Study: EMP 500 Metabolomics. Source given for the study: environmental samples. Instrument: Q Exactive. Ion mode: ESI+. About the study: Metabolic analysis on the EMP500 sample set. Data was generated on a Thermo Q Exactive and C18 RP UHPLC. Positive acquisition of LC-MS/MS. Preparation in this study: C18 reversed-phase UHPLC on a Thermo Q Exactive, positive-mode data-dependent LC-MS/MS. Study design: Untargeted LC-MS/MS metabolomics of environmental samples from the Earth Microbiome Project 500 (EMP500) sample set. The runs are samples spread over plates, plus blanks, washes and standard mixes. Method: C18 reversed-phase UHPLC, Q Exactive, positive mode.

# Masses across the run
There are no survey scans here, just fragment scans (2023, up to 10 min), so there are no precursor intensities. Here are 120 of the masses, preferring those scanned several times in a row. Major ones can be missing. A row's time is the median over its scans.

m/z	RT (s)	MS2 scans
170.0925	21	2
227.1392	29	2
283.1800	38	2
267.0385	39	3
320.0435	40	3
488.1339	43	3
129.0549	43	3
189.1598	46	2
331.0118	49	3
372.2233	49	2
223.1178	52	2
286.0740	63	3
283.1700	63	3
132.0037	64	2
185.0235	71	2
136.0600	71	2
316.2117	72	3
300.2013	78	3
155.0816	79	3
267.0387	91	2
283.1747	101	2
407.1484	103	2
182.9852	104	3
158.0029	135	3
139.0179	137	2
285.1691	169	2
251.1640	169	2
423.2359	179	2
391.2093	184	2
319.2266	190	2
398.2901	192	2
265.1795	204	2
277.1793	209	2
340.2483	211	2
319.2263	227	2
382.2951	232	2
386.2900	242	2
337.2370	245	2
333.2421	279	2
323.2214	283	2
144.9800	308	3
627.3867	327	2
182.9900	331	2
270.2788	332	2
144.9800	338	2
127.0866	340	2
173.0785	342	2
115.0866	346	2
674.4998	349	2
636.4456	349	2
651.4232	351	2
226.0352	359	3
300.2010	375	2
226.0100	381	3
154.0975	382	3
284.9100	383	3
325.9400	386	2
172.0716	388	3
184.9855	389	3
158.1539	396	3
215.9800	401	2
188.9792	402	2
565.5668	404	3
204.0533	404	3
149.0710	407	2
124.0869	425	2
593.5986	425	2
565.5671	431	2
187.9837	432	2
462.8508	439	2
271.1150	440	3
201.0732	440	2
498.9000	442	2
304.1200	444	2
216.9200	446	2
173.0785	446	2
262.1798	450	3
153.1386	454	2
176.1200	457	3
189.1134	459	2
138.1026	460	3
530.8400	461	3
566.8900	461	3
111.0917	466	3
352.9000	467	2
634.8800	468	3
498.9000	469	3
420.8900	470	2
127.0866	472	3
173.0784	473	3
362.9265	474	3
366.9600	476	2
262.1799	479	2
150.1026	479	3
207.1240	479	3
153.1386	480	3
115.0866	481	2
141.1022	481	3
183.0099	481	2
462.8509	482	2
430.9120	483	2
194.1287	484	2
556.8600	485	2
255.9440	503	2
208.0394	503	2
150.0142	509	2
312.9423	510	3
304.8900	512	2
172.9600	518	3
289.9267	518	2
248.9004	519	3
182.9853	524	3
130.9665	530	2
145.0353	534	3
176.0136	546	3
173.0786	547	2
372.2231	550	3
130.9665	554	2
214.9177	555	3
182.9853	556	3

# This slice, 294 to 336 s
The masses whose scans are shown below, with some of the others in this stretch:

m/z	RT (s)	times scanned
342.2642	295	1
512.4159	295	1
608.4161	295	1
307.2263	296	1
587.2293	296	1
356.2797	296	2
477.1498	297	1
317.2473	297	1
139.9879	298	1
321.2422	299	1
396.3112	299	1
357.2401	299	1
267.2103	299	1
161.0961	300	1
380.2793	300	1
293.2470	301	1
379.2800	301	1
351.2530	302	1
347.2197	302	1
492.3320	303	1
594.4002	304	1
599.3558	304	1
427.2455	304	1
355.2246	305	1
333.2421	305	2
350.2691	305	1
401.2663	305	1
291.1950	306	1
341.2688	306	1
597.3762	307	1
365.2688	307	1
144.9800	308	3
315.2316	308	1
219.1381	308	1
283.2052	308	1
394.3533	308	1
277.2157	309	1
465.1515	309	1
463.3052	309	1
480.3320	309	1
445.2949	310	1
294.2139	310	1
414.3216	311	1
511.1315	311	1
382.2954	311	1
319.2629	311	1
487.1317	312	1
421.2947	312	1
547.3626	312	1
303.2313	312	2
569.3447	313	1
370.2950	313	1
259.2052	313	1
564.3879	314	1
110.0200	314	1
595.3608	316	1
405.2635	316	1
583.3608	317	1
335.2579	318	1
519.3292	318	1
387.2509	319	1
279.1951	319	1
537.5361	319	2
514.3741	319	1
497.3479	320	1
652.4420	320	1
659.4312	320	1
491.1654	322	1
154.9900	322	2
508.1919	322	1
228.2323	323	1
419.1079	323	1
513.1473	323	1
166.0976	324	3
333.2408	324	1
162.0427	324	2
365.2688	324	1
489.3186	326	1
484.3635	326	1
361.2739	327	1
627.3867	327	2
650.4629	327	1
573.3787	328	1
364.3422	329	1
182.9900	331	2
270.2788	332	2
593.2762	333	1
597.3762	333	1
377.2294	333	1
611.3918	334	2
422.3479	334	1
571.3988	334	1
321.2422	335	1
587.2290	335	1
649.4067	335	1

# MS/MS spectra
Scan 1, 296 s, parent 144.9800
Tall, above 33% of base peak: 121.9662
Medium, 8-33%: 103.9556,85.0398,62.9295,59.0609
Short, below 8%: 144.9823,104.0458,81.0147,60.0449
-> No formula scored well. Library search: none.

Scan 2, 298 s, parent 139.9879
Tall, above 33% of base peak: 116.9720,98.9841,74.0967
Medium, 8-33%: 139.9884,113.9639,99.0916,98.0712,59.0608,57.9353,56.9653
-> Likely inorganic or metal-containing ion. This scan alone may not settle the call. (p = 0.78)

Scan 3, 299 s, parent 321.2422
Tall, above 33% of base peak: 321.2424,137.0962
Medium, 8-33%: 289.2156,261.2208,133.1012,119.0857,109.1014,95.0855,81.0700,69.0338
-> The ion is C20H33O3+. (p = 1.00).
Peak assignments:
69.0338 = C4H5O+
81.0700 = C6H9+
95.0855 = C7H11+
109.1014 = C8H13+
119.0857 = C9H11+
133.1012 = C10H13+
137.0962 = C9H13O+
261.2208 = C18H29O+
289.2156 = C19H29O2+
321.2424 = C20H33O3+ (precursor)

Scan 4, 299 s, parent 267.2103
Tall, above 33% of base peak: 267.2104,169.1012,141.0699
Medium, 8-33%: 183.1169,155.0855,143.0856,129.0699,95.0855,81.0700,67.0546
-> The ion is C20H27+. (p = 0.98).
Peak assignments:
67.0546 = C5H7+
81.0700 = C6H9+
95.0855 = C7H11+
129.0699 = C10H9+
141.0699 = C11H9+
143.0856 = C11H11+
155.0855 = C12H11+
169.1012 = C13H13+
183.1169 = C14H15+
267.2104 = C20H27+ (precursor)

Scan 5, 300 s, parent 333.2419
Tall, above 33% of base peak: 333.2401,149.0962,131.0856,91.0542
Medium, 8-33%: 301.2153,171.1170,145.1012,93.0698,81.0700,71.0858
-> The ion is C21H33O3+. (p = 1.00).
Peak assignments:
71.0858 = C5H11+
81.0700 = C6H9+
91.0542 = C7H7+
93.0698 = C7H9+
131.0856 = C10H11+
145.1012 = C11H13+
149.0962 = C10H13O+
171.1170 = C13H15+
301.2153 = C20H29O2+
333.2401 = C21H33O3+ (precursor)

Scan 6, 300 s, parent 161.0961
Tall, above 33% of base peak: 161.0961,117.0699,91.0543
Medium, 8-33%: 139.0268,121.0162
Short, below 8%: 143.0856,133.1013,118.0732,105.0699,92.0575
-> The ion is C11H13O+. (p = 1.00).
Peak assignments:
91.0543 = C7H7+
105.0699 = C8H9+
117.0699 = C9H9+
143.0856 = C11H11+
161.0961 = C11H13O+ (precursor)

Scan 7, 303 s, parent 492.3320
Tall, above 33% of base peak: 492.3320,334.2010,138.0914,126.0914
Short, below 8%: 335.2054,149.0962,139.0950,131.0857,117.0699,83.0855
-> Tentative composition C28H46NO6+. This scan alone may not settle the call. (p = 0.68).
Peak assignments:
83.0855 = C6H11+
126.0914 = C7H12NO+
131.0857 = C10H11+
138.0914 = C8H12NO+
149.0962 = C10H13O+
334.2010 = C19H28NO4+
492.3320 = C28H46NO6+ (precursor)

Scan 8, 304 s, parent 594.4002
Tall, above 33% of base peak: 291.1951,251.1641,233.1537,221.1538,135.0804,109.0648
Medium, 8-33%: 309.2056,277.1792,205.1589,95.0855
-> Tentative composition C33H56NO8+. (p = 0.86).
Peak assignments:
95.0855 = C7H11+
109.0648 = C7H9O+
135.0804 = C9H11O+
205.1589 = C14H21O+
221.1538 = C14H21O2+
233.1537 = C15H21O2+
251.1641 = C15H23O3+
277.1792 = C17H25O3+
291.1951 = C18H27O3+
309.2056 = C18H29O4+

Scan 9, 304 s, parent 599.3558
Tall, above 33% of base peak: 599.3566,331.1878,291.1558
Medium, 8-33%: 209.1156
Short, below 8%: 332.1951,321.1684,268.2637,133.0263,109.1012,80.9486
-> Tentative composition C33H52NaO8+. (p = 0.51).
Peak assignments:
109.1012 = C8H13+
133.0263 = C6H6NaO2+
209.1156 = C10H18NaO3+
291.1558 = C15H24NaO4+
331.1878 = C18H28NaO4+
599.3566 = C33H52NaO8+ (precursor)

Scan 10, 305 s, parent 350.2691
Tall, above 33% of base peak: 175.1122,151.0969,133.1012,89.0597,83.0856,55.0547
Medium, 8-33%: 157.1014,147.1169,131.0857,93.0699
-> Ion C21H36NO3+, likely [M+NH4]+ of C21H32O3; structure open. (p = 0.97).
Peak assignments:
55.0547 = C4H7+
83.0856 = C6H11+
93.0699 = C7H9+
131.0857 = C10H11+
133.1012 = C10H13+
147.1169 = C11H15+
157.1014 = C12H13+
175.1122 = C12H15O+

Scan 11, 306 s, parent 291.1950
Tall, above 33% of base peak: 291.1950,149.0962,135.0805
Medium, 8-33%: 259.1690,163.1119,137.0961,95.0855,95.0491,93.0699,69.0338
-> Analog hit: FA 18:3;O | [M+H-H2O]+ | delta +13.9793 | +O -H2. That gives C18H27O3+. The scaffold is a hypothesis.
Peak assignments:
69.0338 = C4H5O+
93.0699 = C7H9+
95.0491 = C6H7O+
95.0855 = C7H11+
135.0805 = C9H11O+
137.0961 = C9H13O+
149.0962 = C10H13O+
163.1119 = C11H15O+
291.1950 = C18H27O3+ (precursor)

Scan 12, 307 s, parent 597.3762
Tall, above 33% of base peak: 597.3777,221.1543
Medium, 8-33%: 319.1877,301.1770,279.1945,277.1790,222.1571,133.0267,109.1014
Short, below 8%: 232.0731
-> Fragments with one fitting formula: 109.1014 C8H13+. No formula scored well. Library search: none.

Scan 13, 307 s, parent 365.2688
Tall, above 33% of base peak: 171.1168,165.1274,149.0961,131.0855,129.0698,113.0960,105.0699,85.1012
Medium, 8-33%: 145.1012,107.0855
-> The ion is C22H37O4+. (p = 1.00).
Peak assignments:
85.1012 = C6H13+
105.0699 = C8H9+
107.0855 = C8H11+
113.0960 = C7H13O+
129.0698 = C10H9+
131.0855 = C10H11+
145.1012 = C11H13+
149.0961 = C10H13O+
165.1274 = C11H17O+
171.1168 = C13H15+

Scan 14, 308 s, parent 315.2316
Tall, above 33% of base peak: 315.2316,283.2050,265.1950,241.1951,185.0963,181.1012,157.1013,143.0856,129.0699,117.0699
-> The ion is C21H31O2+. (p = 1.00).
Peak assignments:
117.0699 = C9H9+
129.0699 = C10H9+
143.0856 = C11H11+
157.1013 = C12H13+
185.0963 = C13H13O+
241.1951 = C18H25+
265.1950 = C20H25+
283.2050 = C20H27O+
315.2316 = C21H31O2+ (precursor)

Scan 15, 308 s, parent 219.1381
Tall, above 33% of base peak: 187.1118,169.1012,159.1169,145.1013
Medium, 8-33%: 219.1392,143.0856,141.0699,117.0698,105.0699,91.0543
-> The ion is C14H19O2+. (p = 1.00).
Peak assignments:
91.0543 = C7H7+
105.0699 = C8H9+
117.0698 = C9H9+
141.0699 = C11H9+
143.0856 = C11H11+
145.1013 = C11H13+
159.1169 = C12H15+
169.1012 = C13H13+
187.1118 = C13H15O+
219.1392 = C14H19O2+ (precursor)

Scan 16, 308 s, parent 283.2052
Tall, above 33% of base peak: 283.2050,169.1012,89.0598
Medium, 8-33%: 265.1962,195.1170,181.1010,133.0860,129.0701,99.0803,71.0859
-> The ion is C20H27O+. (p = 1.00).
Peak assignments:
71.0859 = C5H11+
99.0803 = C6H11O+
129.0701 = C10H9+
169.1012 = C13H13+
181.1010 = C14H13+
195.1170 = C15H15+
265.1962 = C20H25+
283.2050 = C20H27O+ (precursor)

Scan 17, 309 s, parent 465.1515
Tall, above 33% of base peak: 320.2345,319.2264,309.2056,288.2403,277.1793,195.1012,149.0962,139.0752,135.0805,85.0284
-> Fragments with one fitting formula: 85.0284 C4H5O2+. No formula scored well. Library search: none.

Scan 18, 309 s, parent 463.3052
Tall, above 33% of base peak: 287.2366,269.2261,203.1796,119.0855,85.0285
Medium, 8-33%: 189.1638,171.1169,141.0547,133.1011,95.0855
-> Ion C27H43O6+, likely [M+H]+ of C27H42O6; structure open. (p = 0.93). Likely class: Glycerolipids.
Ranked candidates for C27H42O6 [M+H]+:
C=C(COCC(O)COC(=O)CCCC=CCC=CCC=CCC=CCCCCC)C(=O)O: 0.31
other: 0.69
Peak assignments:
85.0285 = C4H5O2+
95.0855 = C7H11+
119.0855 = C9H11+
133.1011 = C10H13+
141.0547 = C7H9O3+
171.1169 = C13H15+
189.1638 = C14H21+
203.1796 = C15H23+
269.2261 = C20H29+
287.2366 = C20H31O+

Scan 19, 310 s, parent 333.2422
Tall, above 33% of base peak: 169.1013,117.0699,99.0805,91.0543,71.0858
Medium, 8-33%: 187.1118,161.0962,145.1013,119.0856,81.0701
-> Elutes with scan 10, and together they fit one molecule, C21H32O3, as [M+NH4]+ there and [M+H]+ here. That would make the ion C21H33O3+.
Peak assignments:
71.0858 = C5H11+
81.0701 = C6H9+
91.0543 = C7H7+
99.0805 = C6H11O+
117.0699 = C9H9+
119.0856 = C9H11+
145.1013 = C11H13+
161.0962 = C11H13O+
169.1013 = C13H13+
187.1118 = C13H15O+

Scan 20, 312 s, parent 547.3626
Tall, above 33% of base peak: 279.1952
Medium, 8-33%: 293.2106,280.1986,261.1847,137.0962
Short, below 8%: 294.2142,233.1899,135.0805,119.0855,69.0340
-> Tentative composition C32H51O7+. (p = 0.55).
Peak assignments:
137.0962 = C9H13O+
233.1899 = C16H25O+
261.1847 = C17H25O2+
279.1952 = C17H27O3+
293.2106 = C18H29O3+

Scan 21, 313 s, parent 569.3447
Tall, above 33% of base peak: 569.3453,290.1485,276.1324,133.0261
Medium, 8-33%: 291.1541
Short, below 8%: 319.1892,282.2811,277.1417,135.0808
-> Ion C32H50NaO7+, likely [M+Na]+ of C32H50O7; structure open. This scan alone may not settle the call. (p = 0.85).
Peak assignments:
133.0261 = C6H6NaO2+
276.1324 = C14H21NaO4+•
290.1485 = C15H23NaO4+•
569.3453 = C32H50NaO7+ (precursor)

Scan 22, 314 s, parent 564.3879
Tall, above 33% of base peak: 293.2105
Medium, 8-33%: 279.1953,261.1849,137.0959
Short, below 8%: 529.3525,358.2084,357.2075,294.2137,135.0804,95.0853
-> Appears at about the same time as scan 21, and the two masses fit one molecule, C32H50O7, as [M+Na]+ there and [M+NH4]+ here. So this ion is probably C32H54NO7+.
Peak assignments:
137.0959 = C9H13O+
261.1849 = C17H25O2+
279.1953 = C17H27O3+
293.2105 = C18H29O3+

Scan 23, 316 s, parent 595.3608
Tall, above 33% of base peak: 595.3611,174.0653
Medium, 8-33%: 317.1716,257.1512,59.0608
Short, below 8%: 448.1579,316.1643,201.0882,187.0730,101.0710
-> Tentative composition C34H52NaO7+. This scan alone may not settle the call. (p = 0.68).
Peak assignments:
174.0653 = C9H11NaO2+•
187.0730 = C10H12NaO2+
201.0882 = C11H14NaO2+
257.1512 = C15H22NaO2+
316.1643 = C17H25NaO4+•
317.1716 = C17H26NaO4+
595.3611 = C34H52NaO7+ (precursor)

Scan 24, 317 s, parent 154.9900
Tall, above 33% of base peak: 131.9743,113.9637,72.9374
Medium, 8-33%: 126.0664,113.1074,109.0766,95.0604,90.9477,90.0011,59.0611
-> Likely inorganic or metal-containing ion. (p = 0.80)

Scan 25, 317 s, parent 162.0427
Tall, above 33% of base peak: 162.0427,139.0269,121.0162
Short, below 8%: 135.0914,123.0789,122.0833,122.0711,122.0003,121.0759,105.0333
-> Likely calcium adduct ion: CaC2H10N4O2+. (p = 0.67)

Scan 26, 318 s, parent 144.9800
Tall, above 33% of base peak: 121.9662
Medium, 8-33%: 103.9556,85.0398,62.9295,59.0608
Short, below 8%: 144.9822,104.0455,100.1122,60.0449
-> Likely inorganic or metal-containing ion. This scan alone may not settle the call. (p = 0.73)

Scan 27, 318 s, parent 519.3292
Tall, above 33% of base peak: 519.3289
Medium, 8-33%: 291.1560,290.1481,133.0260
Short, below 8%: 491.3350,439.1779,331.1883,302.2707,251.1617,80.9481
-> Losses from the precursor: CO to 491.3350. Ranked ion formulas (unconfirmed): C28H48NaO7+ 0.27. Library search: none.

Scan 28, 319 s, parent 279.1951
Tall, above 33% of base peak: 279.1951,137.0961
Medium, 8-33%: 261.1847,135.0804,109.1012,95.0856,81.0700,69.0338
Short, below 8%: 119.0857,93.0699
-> The ion is C17H27O3+. (p = 0.99).
Peak assignments:
69.0338 = C4H5O+
81.0700 = C6H9+
93.0699 = C7H9+
95.0856 = C7H11+
109.1012 = C8H13+
119.0857 = C9H11+
135.0804 = C9H11O+
137.0961 = C9H13O+
261.1847 = C17H25O2+
279.1951 = C17H27O3+ (precursor)

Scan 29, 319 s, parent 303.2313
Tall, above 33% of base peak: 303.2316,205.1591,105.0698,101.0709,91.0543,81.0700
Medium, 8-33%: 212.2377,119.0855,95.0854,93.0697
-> The ion is C20H31O2+. (p = 0.99).
Peak assignments:
81.0700 = C6H9+
91.0543 = C7H7+
93.0697 = C7H9+
95.0854 = C7H11+
105.0698 = C8H9+
119.0855 = C9H11+
205.1591 = C14H21O+
303.2316 = C20H31O2+ (precursor)

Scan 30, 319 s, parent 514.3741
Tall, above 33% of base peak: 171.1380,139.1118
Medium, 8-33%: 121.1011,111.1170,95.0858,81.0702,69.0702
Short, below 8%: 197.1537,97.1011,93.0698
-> Tentative composition C28H52NO7+. (p = 0.67).
Peak assignments:
69.0702 = C5H9+
81.0702 = C6H9+
93.0698 = C7H9+
95.0858 = C7H11+
97.1011 = C7H13+
111.1170 = C8H15+
121.1011 = C9H13+
139.1118 = C9H15O+
171.1380 = C10H19O2+
197.1537 = C12H21O2+

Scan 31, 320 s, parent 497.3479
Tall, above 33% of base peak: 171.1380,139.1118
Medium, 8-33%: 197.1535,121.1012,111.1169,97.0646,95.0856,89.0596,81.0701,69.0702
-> Ranked ion formulas (unconfirmed): C28H49O7+ 0.60. If right, neutral C28H48O7, [M+H]+. Assuming C28H49O7+: fragment formulas: 197.1535 C12H21O2+, 171.1380 C10H19O2+, 139.1118 C9H15O+, 121.1012 C9H13+, 111.1169 C8H15+, 97.0646 C6H9O+, 95.0856 C7H11+, 81.0701 C6H9+, 69.0702 C5H9+. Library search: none.

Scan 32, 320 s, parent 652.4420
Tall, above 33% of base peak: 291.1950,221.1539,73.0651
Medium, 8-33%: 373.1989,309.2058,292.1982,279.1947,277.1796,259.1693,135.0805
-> Tentative composition C36H62NO9+. (p = 0.57).
Peak assignments:
73.0651 = C4H9O+
135.0805 = C9H11O+
221.1539 = C14H21O2+
259.1693 = C17H23O2+
277.1796 = C17H25O3+
279.1947 = C17H27O3+
291.1950 = C18H27O3+
309.2058 = C18H29O4+

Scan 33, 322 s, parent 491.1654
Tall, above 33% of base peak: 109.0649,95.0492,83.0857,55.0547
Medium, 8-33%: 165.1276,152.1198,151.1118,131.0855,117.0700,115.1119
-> Fragments with one fitting formula: 131.0855 C10H11+, 117.0700 C9H9+, 83.0857 C6H11+, 55.0547 C4H7+. Ranked ion formulas (unconfirmed): C23H27N2O10+ 0.10. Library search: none.

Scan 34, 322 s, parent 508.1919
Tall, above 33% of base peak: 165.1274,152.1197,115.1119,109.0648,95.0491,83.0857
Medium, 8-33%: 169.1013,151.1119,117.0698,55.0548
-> Fragments with one fitting formula: 169.1013 C13H13+, 117.0698 C9H9+, 83.0857 C6H11+, 55.0548 C4H7+. No formula scored well. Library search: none.

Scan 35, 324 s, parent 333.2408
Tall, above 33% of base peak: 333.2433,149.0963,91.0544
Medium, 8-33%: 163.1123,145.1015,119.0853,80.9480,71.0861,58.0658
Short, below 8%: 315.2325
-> Tentative composition C21H33O3+. (p = 0.86).
Ranked candidates for C21H32O3 [M+H]+:
17alpha-hydroxypregnenolone, CC(=O)C1(O)CCC2C3CC=C4CC(O)CCC4(C)C3CCC21C: 0.10
C=CCCCC1OC1CC=CCC1OC1CC1OC1CC=CCC: 0.05
other: 0.85
Peak assignments:
71.0861 = C5H11+
91.0544 = C7H7+
119.0853 = C9H11+
145.1015 = C11H13+
149.0963 = C10H13O+
163.1123 = C11H15O+
315.2325 = C21H31O2+
333.2433 = C21H33O3+ (precursor)

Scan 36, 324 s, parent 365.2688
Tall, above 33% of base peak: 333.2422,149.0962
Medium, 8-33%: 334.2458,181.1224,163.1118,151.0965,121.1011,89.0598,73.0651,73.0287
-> Ion C22H37O4+, likely [M+H]+ of C22H36O4; structure open. (p = 0.76).
Peak assignments:
73.0287 = C3H5O2+
73.0651 = C4H9O+
121.1011 = C9H13+
149.0962 = C10H13O+
151.0965 = C6H15O4+
163.1118 = C11H15O+
181.1224 = C11H17O2+
333.2422 = C21H33O3+

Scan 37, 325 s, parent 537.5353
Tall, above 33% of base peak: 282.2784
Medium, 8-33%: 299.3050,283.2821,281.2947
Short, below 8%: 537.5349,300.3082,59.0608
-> Tentatively N-[2-(hexadecanoylamino)ethyl]hexadecanamide, CCCCCCCCCCCCCCCC(=O)NCCNC(=O)CCCCCCCCCCCCCCC or a related isomer (C34H68N2O2, [M+H]+). (p = 0.68). Likely class: Fatty Acyls.
Peak assignments:
281.2947 = C18H37N2+
282.2784 = C18H36NO+
299.3050 = C18H39N2O+
537.5349 = C34H69N2O2+ (precursor)

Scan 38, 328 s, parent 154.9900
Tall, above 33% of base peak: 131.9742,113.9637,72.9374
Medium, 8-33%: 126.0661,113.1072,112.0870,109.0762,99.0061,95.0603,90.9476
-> Likely inorganic or metal-containing ion. (p = 0.80)

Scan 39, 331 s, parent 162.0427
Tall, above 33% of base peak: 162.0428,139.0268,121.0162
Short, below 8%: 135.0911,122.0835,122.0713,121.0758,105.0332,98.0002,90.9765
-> No formula scored well. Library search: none.

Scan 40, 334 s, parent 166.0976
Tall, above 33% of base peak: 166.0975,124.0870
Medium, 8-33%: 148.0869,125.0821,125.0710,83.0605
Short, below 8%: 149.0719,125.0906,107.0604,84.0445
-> The ion is C8H12N3O+. (p = 0.99).
Peak assignments:
83.0605 = C4H7N2+
84.0445 = C4H6NO+
107.0604 = C6H7N2+
124.0870 = C6H10N3+
125.0710 = C6H9N2O+
148.0869 = C8H10N3+
166.0975 = C8H12N3O+ (precursor)

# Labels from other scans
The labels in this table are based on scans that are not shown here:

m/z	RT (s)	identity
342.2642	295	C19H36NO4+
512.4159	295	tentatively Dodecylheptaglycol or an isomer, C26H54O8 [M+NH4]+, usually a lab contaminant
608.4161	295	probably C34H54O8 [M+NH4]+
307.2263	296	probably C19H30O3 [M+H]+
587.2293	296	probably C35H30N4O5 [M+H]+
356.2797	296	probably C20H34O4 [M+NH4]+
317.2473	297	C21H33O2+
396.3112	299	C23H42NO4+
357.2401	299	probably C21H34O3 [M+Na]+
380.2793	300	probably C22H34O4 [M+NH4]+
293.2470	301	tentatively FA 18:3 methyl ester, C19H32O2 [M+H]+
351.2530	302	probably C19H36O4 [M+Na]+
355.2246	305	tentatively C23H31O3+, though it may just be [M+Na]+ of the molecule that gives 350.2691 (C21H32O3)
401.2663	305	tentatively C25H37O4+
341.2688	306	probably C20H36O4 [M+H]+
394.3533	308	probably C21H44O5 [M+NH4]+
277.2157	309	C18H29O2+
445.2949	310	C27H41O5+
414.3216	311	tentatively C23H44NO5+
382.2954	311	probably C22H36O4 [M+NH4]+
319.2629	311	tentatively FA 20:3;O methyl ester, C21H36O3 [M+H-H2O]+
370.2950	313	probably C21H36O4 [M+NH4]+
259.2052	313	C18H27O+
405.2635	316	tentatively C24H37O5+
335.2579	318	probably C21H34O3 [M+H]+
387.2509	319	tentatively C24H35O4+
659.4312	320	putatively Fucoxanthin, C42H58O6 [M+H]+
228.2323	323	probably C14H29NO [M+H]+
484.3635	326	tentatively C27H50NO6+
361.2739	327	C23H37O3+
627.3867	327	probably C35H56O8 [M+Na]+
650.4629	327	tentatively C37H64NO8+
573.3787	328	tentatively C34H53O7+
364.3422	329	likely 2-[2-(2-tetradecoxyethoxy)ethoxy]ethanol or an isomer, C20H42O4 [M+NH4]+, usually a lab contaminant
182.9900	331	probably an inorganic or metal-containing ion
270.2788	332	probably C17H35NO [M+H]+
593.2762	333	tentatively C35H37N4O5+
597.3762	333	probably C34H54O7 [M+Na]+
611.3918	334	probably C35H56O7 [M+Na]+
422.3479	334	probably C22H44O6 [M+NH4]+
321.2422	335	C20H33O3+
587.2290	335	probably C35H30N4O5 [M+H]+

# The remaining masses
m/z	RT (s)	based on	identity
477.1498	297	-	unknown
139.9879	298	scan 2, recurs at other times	probably an inorganic or metal-containing ion (perhaps background, or a peak's tail)
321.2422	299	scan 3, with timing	probably [M+H-H2O]+ of the molecule that gives 356.2797 (C20H34O4)
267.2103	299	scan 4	C20H27+
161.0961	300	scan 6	C11H13O+
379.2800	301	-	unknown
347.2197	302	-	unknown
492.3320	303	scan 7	tentatively C28H46NO6+
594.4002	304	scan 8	tentatively C33H56NO8+
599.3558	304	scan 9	tentatively C33H52NaO8+
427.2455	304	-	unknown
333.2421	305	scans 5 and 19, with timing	probably [M+H]+ of the molecule that gives 350.2691 (C21H32O3)
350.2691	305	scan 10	probably C21H32O3 [M+NH4]+
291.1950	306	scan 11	C18H27O3+
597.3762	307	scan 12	unknown
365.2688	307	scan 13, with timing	probably [M+H]+ of the molecule that gives 382.2954 (C22H36O4)
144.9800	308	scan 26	probably an inorganic or metal-containing ion
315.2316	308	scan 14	C21H31O2+
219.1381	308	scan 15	C14H19O2+
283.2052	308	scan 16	C20H27O+
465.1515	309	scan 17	unknown
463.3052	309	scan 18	probably C27H42O6 [M+H]+
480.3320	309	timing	probably [M+NH4]+ of the molecule that gives 463.3052 (C27H42O6)
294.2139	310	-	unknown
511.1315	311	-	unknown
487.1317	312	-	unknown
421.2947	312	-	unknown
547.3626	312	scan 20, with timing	probably [M+H]+ of the molecule that gives 564.3879 (C32H50O7)
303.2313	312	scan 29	C20H31O2+
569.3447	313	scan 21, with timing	probably [M+Na]+ of the molecule that gives 564.3879 (C32H50O7)
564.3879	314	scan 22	probably C32H50O7 [M+NH4]+
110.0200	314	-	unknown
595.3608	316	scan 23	tentatively C34H52NaO7+
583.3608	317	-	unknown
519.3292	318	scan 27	unknown
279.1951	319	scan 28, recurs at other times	C17H27O3+ (perhaps background, or a peak's tail)
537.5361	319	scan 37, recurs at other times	tentatively N-[2-(hexadecanoylamino)ethyl]hexadecanamide or an isomer, C34H68N2O2 [M+H]+, usually a lab contaminant (perhaps background, or a peak's tail)
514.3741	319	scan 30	tentatively C28H52NO7+
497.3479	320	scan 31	unknown
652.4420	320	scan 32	tentatively C36H62NO9+
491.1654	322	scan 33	unknown
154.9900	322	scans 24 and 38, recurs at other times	probably an inorganic or metal-containing ion (perhaps background, or a peak's tail)
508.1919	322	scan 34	unknown
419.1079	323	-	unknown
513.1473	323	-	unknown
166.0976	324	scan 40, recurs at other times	C8H12N3O+ (perhaps background, or a peak's tail)
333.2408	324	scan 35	tentatively C21H33O3+
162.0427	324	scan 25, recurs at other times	probably a calcium adduct ion (perhaps background, or a peak's tail)
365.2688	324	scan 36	probably C22H36O4 [M+H]+
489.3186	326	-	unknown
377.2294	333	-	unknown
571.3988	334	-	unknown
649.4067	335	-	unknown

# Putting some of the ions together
- At 296 s, 2 masses probably come from one molecule, C20H34O4: 356.2797 [M+NH4]+ and 321.2422 [M+H-H2O]+.
- At 305 s, 2 masses probably come from one molecule, C21H32O3: 350.2691 [M+NH4]+ and 333.2421 [M+H]+.
- At 309 s, 2 masses probably come from one molecule, C27H42O6: 463.3052 [M+H]+ and 480.3320 [M+NH4]+.
- At 311 s, 2 masses probably come from one molecule, C22H36O4: 382.2954 [M+NH4]+ and 365.2688 [M+H]+.
- At 314 s, 3 masses probably come from one molecule, C32H50O7: 564.3879 [M+NH4]+, 547.3626 [M+H]+ and 569.3447 [M+Na]+.